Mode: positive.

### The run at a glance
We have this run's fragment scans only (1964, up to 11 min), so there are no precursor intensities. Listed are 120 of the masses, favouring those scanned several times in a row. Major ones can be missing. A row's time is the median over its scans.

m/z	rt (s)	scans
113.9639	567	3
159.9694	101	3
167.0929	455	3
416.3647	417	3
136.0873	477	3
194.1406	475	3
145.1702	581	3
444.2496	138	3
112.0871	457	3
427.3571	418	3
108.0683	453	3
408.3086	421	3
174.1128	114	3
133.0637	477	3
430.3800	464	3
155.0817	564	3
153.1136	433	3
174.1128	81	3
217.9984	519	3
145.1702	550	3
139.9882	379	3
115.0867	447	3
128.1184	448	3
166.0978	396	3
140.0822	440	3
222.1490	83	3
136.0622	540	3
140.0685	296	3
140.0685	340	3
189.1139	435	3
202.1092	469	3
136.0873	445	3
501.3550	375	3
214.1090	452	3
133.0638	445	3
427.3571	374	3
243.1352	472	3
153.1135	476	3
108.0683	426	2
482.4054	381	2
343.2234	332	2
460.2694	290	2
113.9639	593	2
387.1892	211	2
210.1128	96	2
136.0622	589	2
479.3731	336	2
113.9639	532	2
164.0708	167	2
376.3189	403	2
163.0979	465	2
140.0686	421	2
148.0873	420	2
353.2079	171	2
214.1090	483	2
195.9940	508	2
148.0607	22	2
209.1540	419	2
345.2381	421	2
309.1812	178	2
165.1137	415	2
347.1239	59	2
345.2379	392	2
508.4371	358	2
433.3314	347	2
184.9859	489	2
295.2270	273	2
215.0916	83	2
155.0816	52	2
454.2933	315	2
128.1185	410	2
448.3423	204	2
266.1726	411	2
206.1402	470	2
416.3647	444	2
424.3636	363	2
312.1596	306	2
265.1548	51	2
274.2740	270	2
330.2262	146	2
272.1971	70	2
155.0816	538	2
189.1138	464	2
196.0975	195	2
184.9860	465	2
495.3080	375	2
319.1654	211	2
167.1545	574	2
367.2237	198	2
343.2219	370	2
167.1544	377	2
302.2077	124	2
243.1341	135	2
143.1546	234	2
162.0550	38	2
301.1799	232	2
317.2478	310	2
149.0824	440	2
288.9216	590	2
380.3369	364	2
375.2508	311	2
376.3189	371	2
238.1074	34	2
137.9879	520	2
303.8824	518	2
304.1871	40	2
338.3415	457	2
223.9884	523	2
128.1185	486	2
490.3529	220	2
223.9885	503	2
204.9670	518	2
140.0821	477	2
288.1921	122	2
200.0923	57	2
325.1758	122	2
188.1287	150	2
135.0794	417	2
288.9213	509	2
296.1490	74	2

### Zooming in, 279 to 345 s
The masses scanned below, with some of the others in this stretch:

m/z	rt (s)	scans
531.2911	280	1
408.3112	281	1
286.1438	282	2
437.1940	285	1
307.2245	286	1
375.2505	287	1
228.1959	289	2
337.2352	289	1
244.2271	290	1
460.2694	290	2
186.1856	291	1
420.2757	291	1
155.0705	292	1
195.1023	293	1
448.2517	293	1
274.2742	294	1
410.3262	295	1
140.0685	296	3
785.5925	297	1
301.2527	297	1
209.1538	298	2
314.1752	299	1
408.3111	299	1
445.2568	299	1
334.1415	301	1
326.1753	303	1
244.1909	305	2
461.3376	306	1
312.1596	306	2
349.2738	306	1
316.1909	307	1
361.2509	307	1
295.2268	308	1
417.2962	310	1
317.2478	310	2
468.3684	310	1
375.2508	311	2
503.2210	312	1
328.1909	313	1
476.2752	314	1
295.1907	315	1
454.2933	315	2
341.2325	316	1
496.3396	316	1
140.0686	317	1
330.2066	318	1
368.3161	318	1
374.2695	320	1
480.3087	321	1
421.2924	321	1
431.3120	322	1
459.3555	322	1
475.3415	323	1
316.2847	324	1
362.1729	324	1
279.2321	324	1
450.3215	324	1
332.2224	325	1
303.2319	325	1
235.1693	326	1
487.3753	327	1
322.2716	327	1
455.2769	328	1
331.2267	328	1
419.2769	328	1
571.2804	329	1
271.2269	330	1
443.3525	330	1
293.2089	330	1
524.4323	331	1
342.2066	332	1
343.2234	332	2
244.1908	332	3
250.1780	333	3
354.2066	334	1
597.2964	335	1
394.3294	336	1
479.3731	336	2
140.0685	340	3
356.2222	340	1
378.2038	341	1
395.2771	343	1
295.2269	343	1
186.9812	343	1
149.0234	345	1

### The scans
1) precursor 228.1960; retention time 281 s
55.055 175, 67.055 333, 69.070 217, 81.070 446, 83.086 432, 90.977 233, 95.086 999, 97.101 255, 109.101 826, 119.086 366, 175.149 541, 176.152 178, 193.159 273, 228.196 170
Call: The ion is C13H26NO2+. Likely class: Fatty Acyls.
Fragment ions: m/z 55.055 C4H7+; m/z 67.055 C5H7+; m/z 69.070 C5H9+; m/z 81.070 C6H9+; m/z 83.086 C6H11+; m/z 95.086 C7H11+; m/z 97.101 C7H13+; m/z 109.101 C8H13+; m/z 119.086 C9H11+; m/z 175.149 C13H19+ (loss of 2 H2O + NH3); m/z 193.159 C13H21O+ (loss of H2O + NH3); m/z 228.196 C13H26NO2+ (precursor)

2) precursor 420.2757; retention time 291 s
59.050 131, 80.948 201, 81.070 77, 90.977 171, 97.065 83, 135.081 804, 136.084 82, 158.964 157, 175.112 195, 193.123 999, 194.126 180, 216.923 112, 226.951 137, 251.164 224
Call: Low-mass fragments fit 135.081 C9H11O+, 97.065 C6H9O+, 81.070 C6H9+, 59.050 C3H7O+. Formula candidates: C24H38NO5+ 0.21.

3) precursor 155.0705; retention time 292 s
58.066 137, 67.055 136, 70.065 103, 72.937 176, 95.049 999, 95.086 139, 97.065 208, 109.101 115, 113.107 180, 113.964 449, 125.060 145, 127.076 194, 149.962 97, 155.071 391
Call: Neutral losses: CO to 127.076, CH2O to 125.060, C2H4O2 to 95.049. Low-mass fragments fit 127.076 C7H11O2+, 125.060 C7H9O2+, 97.065 C6H9O+, 95.086 C7H11+, 95.049 C6H7O+, 67.055 C5H7+.

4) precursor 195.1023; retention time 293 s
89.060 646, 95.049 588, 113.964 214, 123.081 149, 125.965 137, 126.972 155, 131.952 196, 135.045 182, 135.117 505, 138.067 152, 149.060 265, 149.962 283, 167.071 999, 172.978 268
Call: C11H15O3+; most likely C11H14O3 as [M+H]+. No structure assigned.
Fragment ions: m/z 95.049 C6H7O+; m/z 123.081 C8H11O+ (loss of C3H4O2); m/z 135.045 C8H7O2+ (loss of C3H8O); m/z 138.067 C8H10O2+•; m/z 149.060 C9H9O2+ (loss of C2H6O); m/z 167.071 C9H11O3+ (loss of C2H4)

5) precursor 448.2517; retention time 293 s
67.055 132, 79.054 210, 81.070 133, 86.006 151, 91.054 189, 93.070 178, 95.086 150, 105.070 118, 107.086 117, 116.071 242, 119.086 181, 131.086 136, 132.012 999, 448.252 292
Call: Level 4: C25H37NO4S | [M+H]+.
Fragment ions: m/z 67.055 C5H7+; m/z 79.054 C6H7+; m/z 81.070 C6H9+; m/z 86.006 C3H4NS+; m/z 91.054 C7H7+; m/z 93.070 C7H9+; m/z 95.086 C7H11+; m/z 105.070 C8H9+; m/z 107.086 C8H11+; m/z 116.071 C5H10NO2+; m/z 119.086 C9H11+; m/z 131.086 C10H11+; m/z 132.012 C4H6NO2S+; m/z 448.252 C25H38NO4S+ (precursor)

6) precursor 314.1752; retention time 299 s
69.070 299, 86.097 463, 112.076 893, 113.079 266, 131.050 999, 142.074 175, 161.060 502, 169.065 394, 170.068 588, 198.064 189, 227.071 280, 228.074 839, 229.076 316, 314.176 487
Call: The ion is C19H24NO3+. Likely class: Benzodioxoles.
Fragment ions: m/z 69.070 C5H9+; m/z 86.097 C5H12N+; m/z 112.076 C6H10NO+; m/z 131.050 C9H7O+; m/z 161.060 C10H9O2+; m/z 169.065 C12H9O+; m/z 227.071 C14H11O3+ (loss of C5H13N); m/z 314.176 C19H24NO3+ (precursor)

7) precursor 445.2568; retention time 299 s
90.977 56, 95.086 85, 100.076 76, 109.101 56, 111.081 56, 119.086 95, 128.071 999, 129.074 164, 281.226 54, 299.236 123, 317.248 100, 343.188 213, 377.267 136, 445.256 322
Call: Low-mass fragments fit 128.071 C6H10NO2+, 119.086 C9H11+, 111.081 C7H11O+, 109.101 C8H13+, 100.076 C5H10NO+, 95.086 C7H11+.

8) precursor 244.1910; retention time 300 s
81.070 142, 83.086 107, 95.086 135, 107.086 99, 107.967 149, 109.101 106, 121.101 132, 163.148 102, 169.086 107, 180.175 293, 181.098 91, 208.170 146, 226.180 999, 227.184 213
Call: The ion is C13H26NO3+.
Fragment ions: m/z 81.070 C6H9+; m/z 83.086 C6H11+; m/z 95.086 C7H11+; m/z 107.086 C8H11+; m/z 109.101 C8H13+; m/z 121.101 C9H13+; m/z 163.148 C12H19+; m/z 180.175 C12H22N+ (loss of CH2O2 + H2O); m/z 208.170 C13H22NO+ (loss of 2 H2O); m/z 226.180 C13H24NO2+ (loss of H2O)

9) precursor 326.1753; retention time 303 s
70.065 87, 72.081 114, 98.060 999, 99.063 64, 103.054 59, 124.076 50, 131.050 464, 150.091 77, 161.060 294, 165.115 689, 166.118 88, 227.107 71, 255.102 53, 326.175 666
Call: The ion is C20H24NO3+.
Fragment ions: m/z 70.065 C4H8N+; m/z 72.081 C4H10N+; m/z 98.060 C5H8NO+; m/z 103.054 C8H7+; m/z 124.076 C7H10NO+; m/z 131.050 C9H7O+; m/z 150.091 C9H12NO+; m/z 161.060 C10H9O2+; m/z 165.115 C10H15NO+•; m/z 227.107 C15H15O2+ (loss of C5H9NO); m/z 255.102 C16H15O3+ (loss of C4H9N); m/z 326.175 C20H24NO3+ (precursor)

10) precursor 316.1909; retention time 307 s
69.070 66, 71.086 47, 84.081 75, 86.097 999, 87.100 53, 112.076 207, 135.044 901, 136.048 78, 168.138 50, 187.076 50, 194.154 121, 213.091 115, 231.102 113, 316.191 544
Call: Formula C19H25NO3, ion [M+H]+. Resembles piperettine (O=C(CCCCC=Cc1ccc2c(c1)OCO2)N1CCCCC1) but not peak for peak; possibly an isomer.
Fragment ions: m/z 84.081 C5H10N+; m/z 86.097 C5H12N+; m/z 112.076 C6H10NO+; m/z 135.044 C8H7O2+; m/z 187.076 C12H11O2+; m/z 194.154 C12H20NO+; m/z 213.091 C14H13O2+; m/z 231.102 C14H15O3+ (loss of C5H11N); m/z 316.191 C19H26NO3+ (precursor)

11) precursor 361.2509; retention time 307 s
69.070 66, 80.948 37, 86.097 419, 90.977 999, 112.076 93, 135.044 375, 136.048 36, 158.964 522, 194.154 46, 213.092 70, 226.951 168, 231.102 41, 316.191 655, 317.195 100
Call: Low-mass fragments fit 112.076 C6H10NO+, 86.097 C5H12N+, 69.070 C5H9+. Possible markers: 86.097 (leucine or isoleucine immonium).

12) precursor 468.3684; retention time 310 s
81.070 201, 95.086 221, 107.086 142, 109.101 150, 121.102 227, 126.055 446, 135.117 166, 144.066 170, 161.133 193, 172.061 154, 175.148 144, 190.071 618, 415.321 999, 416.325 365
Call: The ion is C27H50NO5+. Likely class: Steroids and steroid derivatives.
Fragment ions: m/z 81.070 C6H9+; m/z 95.086 C7H11+; m/z 107.086 C8H11+; m/z 109.101 C8H13+; m/z 121.102 C9H13+; m/z 135.117 C10H15+; m/z 161.133 C12H17+; m/z 172.061 C7H10NO4+; m/z 175.148 C13H19+; m/z 190.071 C7H12NO5+; m/z 415.321 C27H43O3+ (loss of 2 H2O + NH3)

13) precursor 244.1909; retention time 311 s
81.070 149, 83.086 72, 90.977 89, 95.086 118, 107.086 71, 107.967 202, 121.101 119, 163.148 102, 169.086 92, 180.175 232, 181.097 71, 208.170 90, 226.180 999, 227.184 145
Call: C13H26NO3+; most likely C13H25NO3 as [M+H]+. No structure assigned. Likely class: Fatty Acyls.
Chance of each structure for C13H25NO3 [M+H]+: 13-amino-13-oxotridecanoic acid, NC(=O)CCCCCCCCCCCC(=O)O (in silico) (0.21); something else (0.79)
Fragment ions: m/z 81.070 C6H9+; m/z 83.086 C6H11+; m/z 95.086 C7H11+; m/z 107.086 C8H11+; m/z 121.101 C9H13+; m/z 163.148 C12H19+; m/z 180.175 C12H22N+ (loss of CH2O2 + H2O); m/z 208.170 C13H22NO+ (loss of 2 H2O); m/z 226.180 C13H24NO2+ (loss of H2O)

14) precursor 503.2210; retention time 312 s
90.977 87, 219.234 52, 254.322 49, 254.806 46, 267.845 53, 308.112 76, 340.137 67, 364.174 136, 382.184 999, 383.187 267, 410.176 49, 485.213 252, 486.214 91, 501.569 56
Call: Formula candidates: C26H35N2O6S+ 0.34.

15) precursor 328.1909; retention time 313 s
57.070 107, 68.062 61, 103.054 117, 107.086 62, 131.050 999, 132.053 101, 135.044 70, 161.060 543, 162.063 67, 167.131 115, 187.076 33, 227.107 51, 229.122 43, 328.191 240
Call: The ion is C20H26NO3+. Likely class: Benzodioxoles.
Fragment ions: m/z 57.070 C4H9+; m/z 103.054 C8H7+; m/z 107.086 C8H11+; m/z 131.050 C9H7O+; m/z 135.044 C8H7O2+; m/z 161.060 C10H9O2+; m/z 227.107 C15H15O2+; m/z 229.122 C15H17O2+ (loss of C5H9NO); m/z 328.191 C20H26NO3+ (precursor)

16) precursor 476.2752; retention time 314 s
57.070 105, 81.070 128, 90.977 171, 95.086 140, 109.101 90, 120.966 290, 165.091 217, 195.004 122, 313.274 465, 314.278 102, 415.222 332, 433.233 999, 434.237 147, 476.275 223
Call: [M+Na]+ of C21H44NO7P. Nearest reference: LPE 16:0; the fit is partial.
Fragment ions: m/z 57.070 C4H9+; m/z 81.070 C6H9+; m/z 95.086 C7H11+; m/z 109.101 C8H13+; m/z 195.004 C3H9NaO6P+; m/z 313.274 C19H37O3+; m/z 415.222 C19H37NaO6P+ (loss of C2H7NO); m/z 433.233 C19H39NaO7P+ (loss of C2H5N); m/z 476.275 C21H44NNaO7P+ (precursor)

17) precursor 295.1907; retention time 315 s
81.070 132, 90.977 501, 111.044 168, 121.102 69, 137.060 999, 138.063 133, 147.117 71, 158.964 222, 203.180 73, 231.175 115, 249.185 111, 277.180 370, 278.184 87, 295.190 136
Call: The ion is C17H27O4+.
Fragment ions: m/z 81.070 C6H9+; m/z 111.044 C6H7O2+; m/z 121.102 C9H13+; m/z 137.060 C8H9O2+; m/z 147.117 C11H15+; m/z 203.180 C15H23+ (loss of C2H4O4); m/z 231.175 C16H23O+ (loss of CH2O2 + H2O); m/z 249.185 C16H25O2+ (loss of CH2O2); m/z 277.180 C17H25O3+ (loss of H2O); m/z 295.190 C17H27O4+ (precursor)

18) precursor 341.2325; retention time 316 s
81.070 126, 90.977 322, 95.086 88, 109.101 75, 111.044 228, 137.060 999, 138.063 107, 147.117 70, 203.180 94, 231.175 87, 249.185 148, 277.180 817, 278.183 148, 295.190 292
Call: C19H33O5+; most likely C19H32O5 as [M+H]+. No structure assigned.
Chance of each structure for C19H32O5 [M+H]+: COC(=O)CCCCCCCCCCC1(OC)OC(=O)C(C)=C1C (0.26); CCOC(=O)CCCCCCCCCCC1(O)OC(=O)C(C)=C1C (in silico) (0.03); something else (0.71)
Fragment ions: m/z 81.070 C6H9+; m/z 95.086 C7H11+; m/z 109.101 C8H13+; m/z 111.044 C6H7O2+; m/z 137.060 C8H9O2+; m/z 147.117 C11H15+; m/z 203.180 C15H23+; m/z 231.175 C16H23O+; m/z 249.185 C16H25O2+ (loss of C3H8O3); m/z 277.180 C17H25O3+; m/z 295.190 C17H27O4+ (loss of C2H6O)

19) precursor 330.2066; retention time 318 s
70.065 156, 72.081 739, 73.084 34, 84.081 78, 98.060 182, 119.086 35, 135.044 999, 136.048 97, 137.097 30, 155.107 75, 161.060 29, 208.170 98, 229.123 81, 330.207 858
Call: The ion is C20H28NO3+. Likely class: Benzodioxoles.
Fragment ions: m/z 70.065 C4H8N+; m/z 72.081 C4H10N+; m/z 84.081 C5H10N+; m/z 98.060 C5H8NO+; m/z 135.044 C8H7O2+; m/z 155.107 C9H15O2+; m/z 208.170 C13H22NO+; m/z 229.123 C15H17O2+; m/z 330.207 C20H28NO3+ (precursor)

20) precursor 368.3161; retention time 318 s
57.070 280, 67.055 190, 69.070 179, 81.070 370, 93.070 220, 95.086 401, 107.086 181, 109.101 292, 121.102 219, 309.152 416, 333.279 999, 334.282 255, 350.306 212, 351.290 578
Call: The ion is C22H42NO3+.
Fragment ions: m/z 57.070 C4H9+; m/z 67.055 C5H7+; m/z 69.070 C5H9+; m/z 81.070 C6H9+; m/z 93.070 C7H9+; m/z 95.086 C7H11+; m/z 107.086 C8H11+; m/z 109.101 C8H13+; m/z 121.102 C9H13+; m/z 333.279 C22H37O2+ (loss of H2O + NH3); m/z 350.306 C22H40NO2+ (loss of H2O); m/z 351.290 C22H39O3+ (loss of NH3)

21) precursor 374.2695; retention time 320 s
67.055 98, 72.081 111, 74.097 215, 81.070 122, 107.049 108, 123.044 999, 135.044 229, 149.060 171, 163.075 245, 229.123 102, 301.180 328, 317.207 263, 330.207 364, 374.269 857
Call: C23H36NO3+; most likely C23H35NO3 as [M+H]+. No structure assigned.
Fragment ions: m/z 67.055 C5H7+; m/z 72.081 C4H10N+; m/z 74.097 C4H12N+; m/z 81.070 C6H9+; m/z 107.049 C7H7O+; m/z 123.044 C7H7O2+; m/z 135.044 C8H7O2+; m/z 149.060 C9H9O2+; m/z 163.075 C10H11O2+; m/z 229.123 C15H17O2+; m/z 301.180 C19H25O3+ (loss of C4H11N); m/z 330.207 C20H28NO3+ (loss of C3H8); m/z 374.269 C23H36NO3+ (precursor)

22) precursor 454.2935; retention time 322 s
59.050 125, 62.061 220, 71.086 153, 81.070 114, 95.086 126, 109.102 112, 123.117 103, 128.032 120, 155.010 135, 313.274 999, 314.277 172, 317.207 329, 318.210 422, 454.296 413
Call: Comes out with scan 16, and the two masses fit one molecule, C21H44NO7P, as [M+Na]+ there and [M+H]+ here. LPE 16:0, C21H44NO7P, [M+H]+; lysophosphatidylethanolamine by its class-specific fragments.
Fragment ions: m/z 59.050 C3H7O+; m/z 62.061 C2H8NO+; m/z 71.086 C5H11+; m/z 81.070 C6H9+; m/z 95.086 C7H11+; m/z 109.102 C8H13+; m/z 123.117 C9H15+; m/z 155.010 C3H8O5P+; m/z 313.274 C19H37O3+; m/z 454.296 C21H45NO7P+ (precursor)

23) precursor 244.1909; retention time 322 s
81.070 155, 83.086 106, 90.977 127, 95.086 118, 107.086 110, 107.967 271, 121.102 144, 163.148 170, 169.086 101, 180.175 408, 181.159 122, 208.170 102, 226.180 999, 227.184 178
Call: C13H26NO3+; most likely C13H25NO3 as [M+H]+. No structure assigned. Likely class: Fatty Acyls.
Chance of each structure for C13H25NO3 [M+H]+: 13-amino-13-oxotridecanoic acid, NC(=O)CCCCCCCCCCCC(=O)O (in silico) (0.13); N-Undecanoylglycine, CCCCCCCCCCC(=O)NCC(=O)O (0.05); something else (0.82)
Fragment ions: m/z 81.070 C6H9+; m/z 83.086 C6H11+; m/z 95.086 C7H11+; m/z 107.086 C8H11+; m/z 121.102 C9H13+; m/z 163.148 C12H19+; m/z 180.175 C12H22N+ (loss of CH2O2 + H2O); m/z 181.159 C12H21O+ (loss of CH5NO2); m/z 208.170 C13H22NO+ (loss of 2 H2O); m/z 226.180 C13H24NO2+ (loss of H2O)

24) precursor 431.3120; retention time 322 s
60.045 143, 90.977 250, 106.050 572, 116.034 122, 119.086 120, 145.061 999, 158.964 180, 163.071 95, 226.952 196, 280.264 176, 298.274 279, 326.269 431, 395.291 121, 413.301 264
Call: C22H43N2O6+; most likely C22H42N2O6 as [M+H]+. No structure assigned. Likely class: Carboxylic acids and derivatives.
Fragment ions: m/z 60.045 C2H6NO+; m/z 106.050 C3H8NO3+; m/z 116.034 C4H6NO3+; m/z 119.086 C9H11+; m/z 145.061 C5H9N2O3+; m/z 163.071 C5H11N2O4+; m/z 280.264 C18H34NO+; m/z 298.274 C18H36NO2+; m/z 326.269 C19H36NO3+; m/z 395.291 C22H39N2O4+ (loss of 2 H2O); m/z 413.301 C22H41N2O5+ (loss of H2O)

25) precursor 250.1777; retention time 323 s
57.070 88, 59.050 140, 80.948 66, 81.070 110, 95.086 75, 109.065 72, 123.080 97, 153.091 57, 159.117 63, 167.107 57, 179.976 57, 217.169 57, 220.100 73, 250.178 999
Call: The ion is C13H25NNaO2+. Another ion of the same compound would help confirm this.
Fragment ions: m/z 57.070 C4H9+; m/z 59.050 C3H7O+; m/z 81.070 C6H9+; m/z 95.086 C7H11+; m/z 109.065 C7H9O+; m/z 123.080 C8H11O+; m/z 153.091 C9H13O2+; m/z 159.117 C12H15+; m/z 167.107 C10H15O2+; m/z 250.178 C13H25NNaO2+ (precursor)

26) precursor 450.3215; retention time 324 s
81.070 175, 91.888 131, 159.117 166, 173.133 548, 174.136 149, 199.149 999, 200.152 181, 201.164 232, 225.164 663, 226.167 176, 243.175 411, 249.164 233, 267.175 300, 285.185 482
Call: C26H44NO5+; most likely C26H40O5 as [M+NH4]+. No structure assigned. Likely class: Lactones.
Chance of each structure for C26H40O5 [M+NH4]+: CCCC(C)(C)C(=O)OC1CC(C)C=C2C=CC(C)C(CCC3CC(O)CC(=O)O3)C21 (0.17); CCC(C)(CC)C(=O)OC1CC(C)C=C2C=CC(C)C(CCC3CC(O)CC(=O)O3)C21 (0.14); something else (0.69)
Fragment ions: m/z 81.070 C6H9+; m/z 159.117 C12H15+; m/z 173.133 C13H17+; m/z 199.149 C15H19+; m/z 201.164 C15H21+; m/z 225.164 C17H21+; m/z 243.175 C17H23O+

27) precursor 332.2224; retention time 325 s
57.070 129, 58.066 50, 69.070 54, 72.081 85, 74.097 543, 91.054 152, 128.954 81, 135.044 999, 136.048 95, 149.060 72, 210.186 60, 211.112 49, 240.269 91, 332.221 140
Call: The ion is C20H30NO3+. Likely class: Benzodioxoles.
Fragment ions: m/z 57.070 C4H9+; m/z 58.066 C3H8N+; m/z 69.070 C5H9+; m/z 72.081 C4H10N+; m/z 74.097 C4H12N+; m/z 91.054 C7H7+; m/z 135.044 C8H7O2+; m/z 149.060 C9H9O2+; m/z 210.186 C13H24NO+; m/z 332.221 C20H30NO3+ (precursor)

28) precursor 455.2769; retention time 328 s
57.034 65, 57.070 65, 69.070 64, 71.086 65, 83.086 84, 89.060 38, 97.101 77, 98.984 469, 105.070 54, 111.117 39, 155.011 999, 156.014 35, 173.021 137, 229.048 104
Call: Comes out with scan 26, and together they fit one molecule, C26H40O5, as [M+NH4]+ there and [M+Na]+ here. Going by this scan only: The ion is C21H44O8P+. Likely class: Glycerophospholipids.
Fragment ions: m/z 57.034 C3H5O+; m/z 57.070 C4H9+; m/z 69.070 C5H9+; m/z 71.086 C5H11+; m/z 83.086 C6H11+; m/z 97.101 C7H13+; m/z 98.984 H4O4P+; m/z 105.070 C8H9+; m/z 155.011 C3H8O5P+; m/z 173.021 C3H10O6P+; m/z 229.048 C6H14O7P+

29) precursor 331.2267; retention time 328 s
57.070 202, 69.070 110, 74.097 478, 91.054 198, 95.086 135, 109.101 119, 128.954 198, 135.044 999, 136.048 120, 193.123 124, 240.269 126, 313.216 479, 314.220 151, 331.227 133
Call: The ion is C21H31O3+.
Fragment ions: m/z 57.070 C4H9+; m/z 69.070 C5H9+; m/z 91.054 C7H7+; m/z 95.086 C7H11+; m/z 109.101 C8H13+; m/z 135.044 C8H7O2+; m/z 193.123 C12H17O2+; m/z 313.216 C21H29O2+ (loss of H2O); m/z 331.227 C21H31O3+ (precursor)

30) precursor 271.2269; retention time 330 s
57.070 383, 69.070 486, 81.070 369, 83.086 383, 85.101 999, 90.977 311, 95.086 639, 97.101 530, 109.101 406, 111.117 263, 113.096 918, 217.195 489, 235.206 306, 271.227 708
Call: C16H31O3+; most likely C16H30O3 as [M+H]+. No structure assigned.
Fragment ions: m/z 57.070 C4H9+; m/z 69.070 C5H9+; m/z 81.070 C6H9+; m/z 83.086 C6H11+; m/z 85.101 C6H13+; m/z 95.086 C7H11+; m/z 97.101 C7H13+; m/z 109.101 C8H13+; m/z 111.117 C8H15+; m/z 113.096 C7H13O+; m/z 217.195 C16H25+ (loss of 3 H2O); m/z 235.206 C16H27O+ (loss of 2 H2O); m/z 271.227 C16H31O3+ (precursor)

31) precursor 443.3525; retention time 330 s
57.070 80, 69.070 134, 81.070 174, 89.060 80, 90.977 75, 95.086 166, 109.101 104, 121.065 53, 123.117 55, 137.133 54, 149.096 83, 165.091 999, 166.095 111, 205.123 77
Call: The ion is C29H47O3+.
Chance of each structure: 13'-carboxy-alpha-tocopherol, Cc1c(C)c2c(c(C)c1O)CCC(C)(CCCC(C)CCCC(C)CCCC(C)C(=O)O)O2 as [M+H-H2O]+ (0.14); CC(C)=CCCC(C)=CCCC(C)=CCCC(C)(O)CCc1c(C)c(O)c(C)c(C)c1O as [M+H]+ (0.13); something else (0.73)
Fragment ions: m/z 57.070 C4H9+; m/z 69.070 C5H9+; m/z 81.070 C6H9+; m/z 95.086 C7H11+; m/z 109.101 C8H13+; m/z 121.065 C8H9O+; m/z 123.117 C9H15+; m/z 137.133 C10H17+; m/z 149.096 C10H13O+; m/z 165.091 C10H13O2+; m/z 205.123 C13H17O2+

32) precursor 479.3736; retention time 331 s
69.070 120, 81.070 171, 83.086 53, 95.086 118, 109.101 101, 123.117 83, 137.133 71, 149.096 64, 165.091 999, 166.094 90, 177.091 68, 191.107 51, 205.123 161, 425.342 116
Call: The ion is C29H51O5+. Likely class: Prenol lipids.
Fragment ions: m/z 69.070 C5H9+; m/z 81.070 C6H9+; m/z 83.086 C6H11+; m/z 95.086 C7H11+; m/z 109.101 C8H13+; m/z 123.117 C9H15+; m/z 137.133 C10H17+; m/z 149.096 C10H13O+; m/z 165.091 C10H13O2+; m/z 177.091 C11H13O2+; m/z 191.107 C12H15O2+; m/z 205.123 C13H17O2+; m/z 425.342 C29H45O2+ (loss of 3 H2O)

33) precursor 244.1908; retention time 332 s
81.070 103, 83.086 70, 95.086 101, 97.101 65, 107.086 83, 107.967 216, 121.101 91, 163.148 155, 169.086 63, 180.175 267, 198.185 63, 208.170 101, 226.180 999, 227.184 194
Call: C13H26NO3+; most likely C13H25NO3 as [M+H]+. No structure assigned.
Chance of each structure for C13H25NO3 [M+H]+: 13-amino-13-oxotridecanoic acid, NC(=O)CCCCCCCCCCCC(=O)O (in silico) (0.13); N-Undecanoylglycine, CCCCCCCCCCC(=O)NCC(=O)O (0.05); something else (0.82)
Fragment ions: m/z 81.070 C6H9+; m/z 83.086 C6H11+; m/z 95.086 C7H11+; m/z 97.101 C7H13+; m/z 107.086 C8H11+; m/z 121.101 C9H13+; m/z 163.148 C12H19+; m/z 180.175 C12H22N+ (loss of CH2O2 + H2O); m/z 198.185 C12H24NO+ (loss of CH2O2); m/z 208.170 C13H22NO+ (loss of 2 H2O); m/z 226.180 C13H24NO2+ (loss of H2O)

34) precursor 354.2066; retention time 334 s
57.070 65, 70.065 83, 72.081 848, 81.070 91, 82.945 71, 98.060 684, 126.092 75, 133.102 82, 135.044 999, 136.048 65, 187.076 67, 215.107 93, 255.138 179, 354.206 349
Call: The ion is C22H28NO3+. Likely class: Benzodioxoles.
Fragment ions: m/z 57.070 C4H9+; m/z 70.065 C4H8N+; m/z 72.081 C4H10N+; m/z 81.070 C6H9+; m/z 98.060 C5H8NO+; m/z 126.092 C7H12NO+; m/z 133.102 C10H13+; m/z 135.044 C8H7O2+; m/z 187.076 C12H11O2+; m/z 215.107 C14H15O2+; m/z 255.138 C17H19O2+ (loss of C5H9NO); m/z 354.206 C22H28NO3+ (precursor)

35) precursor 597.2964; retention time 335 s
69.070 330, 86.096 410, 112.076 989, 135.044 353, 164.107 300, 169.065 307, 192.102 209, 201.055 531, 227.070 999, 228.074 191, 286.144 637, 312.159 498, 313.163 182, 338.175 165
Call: C36H41N2O6+; most likely C36H40N2O6 as [M+H]+. No structure assigned. Likely class: Benzodioxoles.
Chance of each structure for C36H40N2O6 [M+H]+: O=C(C1C=CC(C=Cc2ccc3c(c2)OCO3)C(C=Cc2ccc3c(c2)OCO3)C1C(=O)N1CCCCC1)N1CCCCC1 (0.07); Pipercyclobutanamide B, O=C(C=CC1C(C=CC=Cc2ccc3c(c2)OCO3)C(C(=O)N2CCCCC2)C1c1ccc2c(c1)OCO2)N1CCCCC1 (0.05); O=C(C=CC1C(C=Cc2ccc3c(c2)OCO3)C(C=Cc2ccc3c(c2)OCO3)C1C(=O)N1CCCCC1)N1CCCCC1 (0.04); O=C(C=CC1C(C=Cc2ccc3c(c2)OCO3)C(C=CC(=O)N2CCCCC2)C1c1ccc2c(c1)OCO2)N1CCCCC1 (in silico) (0.04); something else (0.80)
Fragment ions: m/z 69.070 C5H9+; m/z 86.096 C5H12N+; m/z 112.076 C6H10NO+; m/z 135.044 C8H7O2+; m/z 164.107 C10H14NO+; m/z 169.065 C12H9O+; m/z 192.102 C11H14NO2+; m/z 201.055 C12H9O3+; m/z 227.070 C14H11O3+; m/z 286.144 C17H20NO3+; m/z 312.159 C19H22NO3+; m/z 338.175 C21H24NO3+

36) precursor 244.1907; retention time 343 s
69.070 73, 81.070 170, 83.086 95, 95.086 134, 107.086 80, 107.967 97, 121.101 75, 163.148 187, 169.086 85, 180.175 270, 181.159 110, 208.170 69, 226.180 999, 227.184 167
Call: C13H26NO3+; most likely C13H25NO3 as [M+H]+. No structure assigned. Likely class: Fatty Acyls.
Chance of each structure for C13H25NO3 [M+H]+: 13-amino-13-oxotridecanoic acid, NC(=O)CCCCCCCCCCCC(=O)O (in silico) (0.21); something else (0.79)
Fragment ions: m/z 69.070 C5H9+; m/z 81.070 C6H9+; m/z 83.086 C6H11+; m/z 95.086 C7H11+; m/z 107.086 C8H11+; m/z 121.101 C9H13+; m/z 163.148 C12H19+; m/z 180.175 C12H22N+ (loss of CH2O2 + H2O); m/z 181.159 C12H21O+ (loss of CH5NO2); m/z 208.170 C13H22NO+ (loss of 2 H2O); m/z 226.180 C13H24NO2+ (loss of H2O)

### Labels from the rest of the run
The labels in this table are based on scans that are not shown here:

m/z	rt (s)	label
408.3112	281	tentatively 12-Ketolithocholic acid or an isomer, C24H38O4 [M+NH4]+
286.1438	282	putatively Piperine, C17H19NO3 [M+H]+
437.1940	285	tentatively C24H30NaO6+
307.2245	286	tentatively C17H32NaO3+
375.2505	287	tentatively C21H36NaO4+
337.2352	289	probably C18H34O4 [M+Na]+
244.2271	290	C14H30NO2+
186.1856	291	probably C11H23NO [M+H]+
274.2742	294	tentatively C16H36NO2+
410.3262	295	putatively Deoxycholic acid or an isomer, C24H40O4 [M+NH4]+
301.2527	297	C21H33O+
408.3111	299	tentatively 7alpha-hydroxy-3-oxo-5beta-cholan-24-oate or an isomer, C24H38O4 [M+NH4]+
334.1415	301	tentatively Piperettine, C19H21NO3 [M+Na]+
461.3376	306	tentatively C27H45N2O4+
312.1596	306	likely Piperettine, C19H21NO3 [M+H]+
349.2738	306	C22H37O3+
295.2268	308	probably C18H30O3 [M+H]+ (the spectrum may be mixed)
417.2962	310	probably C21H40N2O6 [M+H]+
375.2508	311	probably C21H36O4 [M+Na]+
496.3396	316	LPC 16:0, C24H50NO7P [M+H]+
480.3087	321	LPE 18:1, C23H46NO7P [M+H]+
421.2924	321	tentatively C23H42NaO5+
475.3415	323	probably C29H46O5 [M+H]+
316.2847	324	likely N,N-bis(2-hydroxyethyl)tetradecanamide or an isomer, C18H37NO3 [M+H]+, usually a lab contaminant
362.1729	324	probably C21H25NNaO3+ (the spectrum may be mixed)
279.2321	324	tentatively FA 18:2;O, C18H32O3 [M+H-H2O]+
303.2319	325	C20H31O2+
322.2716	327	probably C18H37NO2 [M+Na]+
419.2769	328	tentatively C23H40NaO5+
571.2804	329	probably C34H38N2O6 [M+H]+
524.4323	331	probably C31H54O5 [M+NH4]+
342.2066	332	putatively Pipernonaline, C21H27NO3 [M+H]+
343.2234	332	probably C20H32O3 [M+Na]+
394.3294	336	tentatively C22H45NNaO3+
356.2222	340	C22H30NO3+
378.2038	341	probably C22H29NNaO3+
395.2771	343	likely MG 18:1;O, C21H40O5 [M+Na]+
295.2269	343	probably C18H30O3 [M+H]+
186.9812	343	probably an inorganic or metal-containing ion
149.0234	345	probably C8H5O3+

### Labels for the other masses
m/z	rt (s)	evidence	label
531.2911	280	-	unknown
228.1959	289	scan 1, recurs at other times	C13H26NO2+ (perhaps background, or a peak's tail)
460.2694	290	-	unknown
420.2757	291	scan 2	unknown
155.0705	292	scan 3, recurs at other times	unknown (perhaps background, or a peak's tail)
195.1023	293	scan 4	probably C11H14O3 [M+H]+
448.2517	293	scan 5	probably C25H37NO4S [M+H]+
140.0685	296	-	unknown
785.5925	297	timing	probably [2M+H]+ of the molecule that gives 410.3262 (putatively Deoxycholic acid or an isomer)
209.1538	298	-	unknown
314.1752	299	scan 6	C19H24NO3+
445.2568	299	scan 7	unknown
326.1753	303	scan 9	C20H24NO3+
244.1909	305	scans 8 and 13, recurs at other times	probably C13H25NO3 [M+H]+ (perhaps background, or a peak's tail)
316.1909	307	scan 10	tentatively piperettine or an isomer, C19H25NO3 [M+H]+
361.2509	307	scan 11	unknown
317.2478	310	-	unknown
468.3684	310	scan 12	C27H50NO5+
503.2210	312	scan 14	unknown
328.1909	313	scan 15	C20H26NO3+
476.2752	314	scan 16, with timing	probably [M+Na]+ of the molecule that gives 454.2933 (LPE 16:0)
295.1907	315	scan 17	C17H27O4+
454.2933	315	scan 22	LPE 16:0, C21H44NO7P [M+H]+
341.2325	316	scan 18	probably C19H32O5 [M+H]+
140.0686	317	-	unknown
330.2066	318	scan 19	C20H28NO3+
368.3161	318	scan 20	C22H42NO3+
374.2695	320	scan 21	probably C23H35NO3 [M+H]+
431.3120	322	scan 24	probably C22H42N2O6 [M+H]+
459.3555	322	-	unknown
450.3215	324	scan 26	probably C26H40O5 [M+NH4]+
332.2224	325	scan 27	C20H30NO3+
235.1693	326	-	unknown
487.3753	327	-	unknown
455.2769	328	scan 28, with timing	C21H44O8P+, though it may just be [M+Na]+ of the molecule that gives 450.3215 (C26H40O5)
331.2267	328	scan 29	C21H31O3+
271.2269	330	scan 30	probably C16H30O3 [M+H]+
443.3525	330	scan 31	C29H47O3+
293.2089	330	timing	probably [M+Na]+ of the molecule that gives 271.2269 (C16H30O3)
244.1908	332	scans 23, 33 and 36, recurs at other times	probably C13H25NO3 [M+H]+ (perhaps background, or a peak's tail)
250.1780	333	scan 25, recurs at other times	probably C13H25NNaO2+ (perhaps background, or a peak's tail)
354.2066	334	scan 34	C22H28NO3+
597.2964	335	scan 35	probably C36H40N2O6 [M+H]+
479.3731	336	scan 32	C29H51O5+
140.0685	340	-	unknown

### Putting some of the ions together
- At 295 s, 2 masses probably come from one molecule, putatively Deoxycholic acid or an isomer (C24H40O4): 410.3262 [M+NH4]+ and 785.5925 [2M+H]+.
- At 315 s, 2 masses probably come from one molecule, LPE 16:0 (C21H44NO7P): 454.2933 [M+H]+ and 476.2752 [M+Na]+.
- At 330 s, 2 masses probably come from one molecule, C16H30O3: 271.2269 [M+H]+ and 293.2089 [M+Na]+.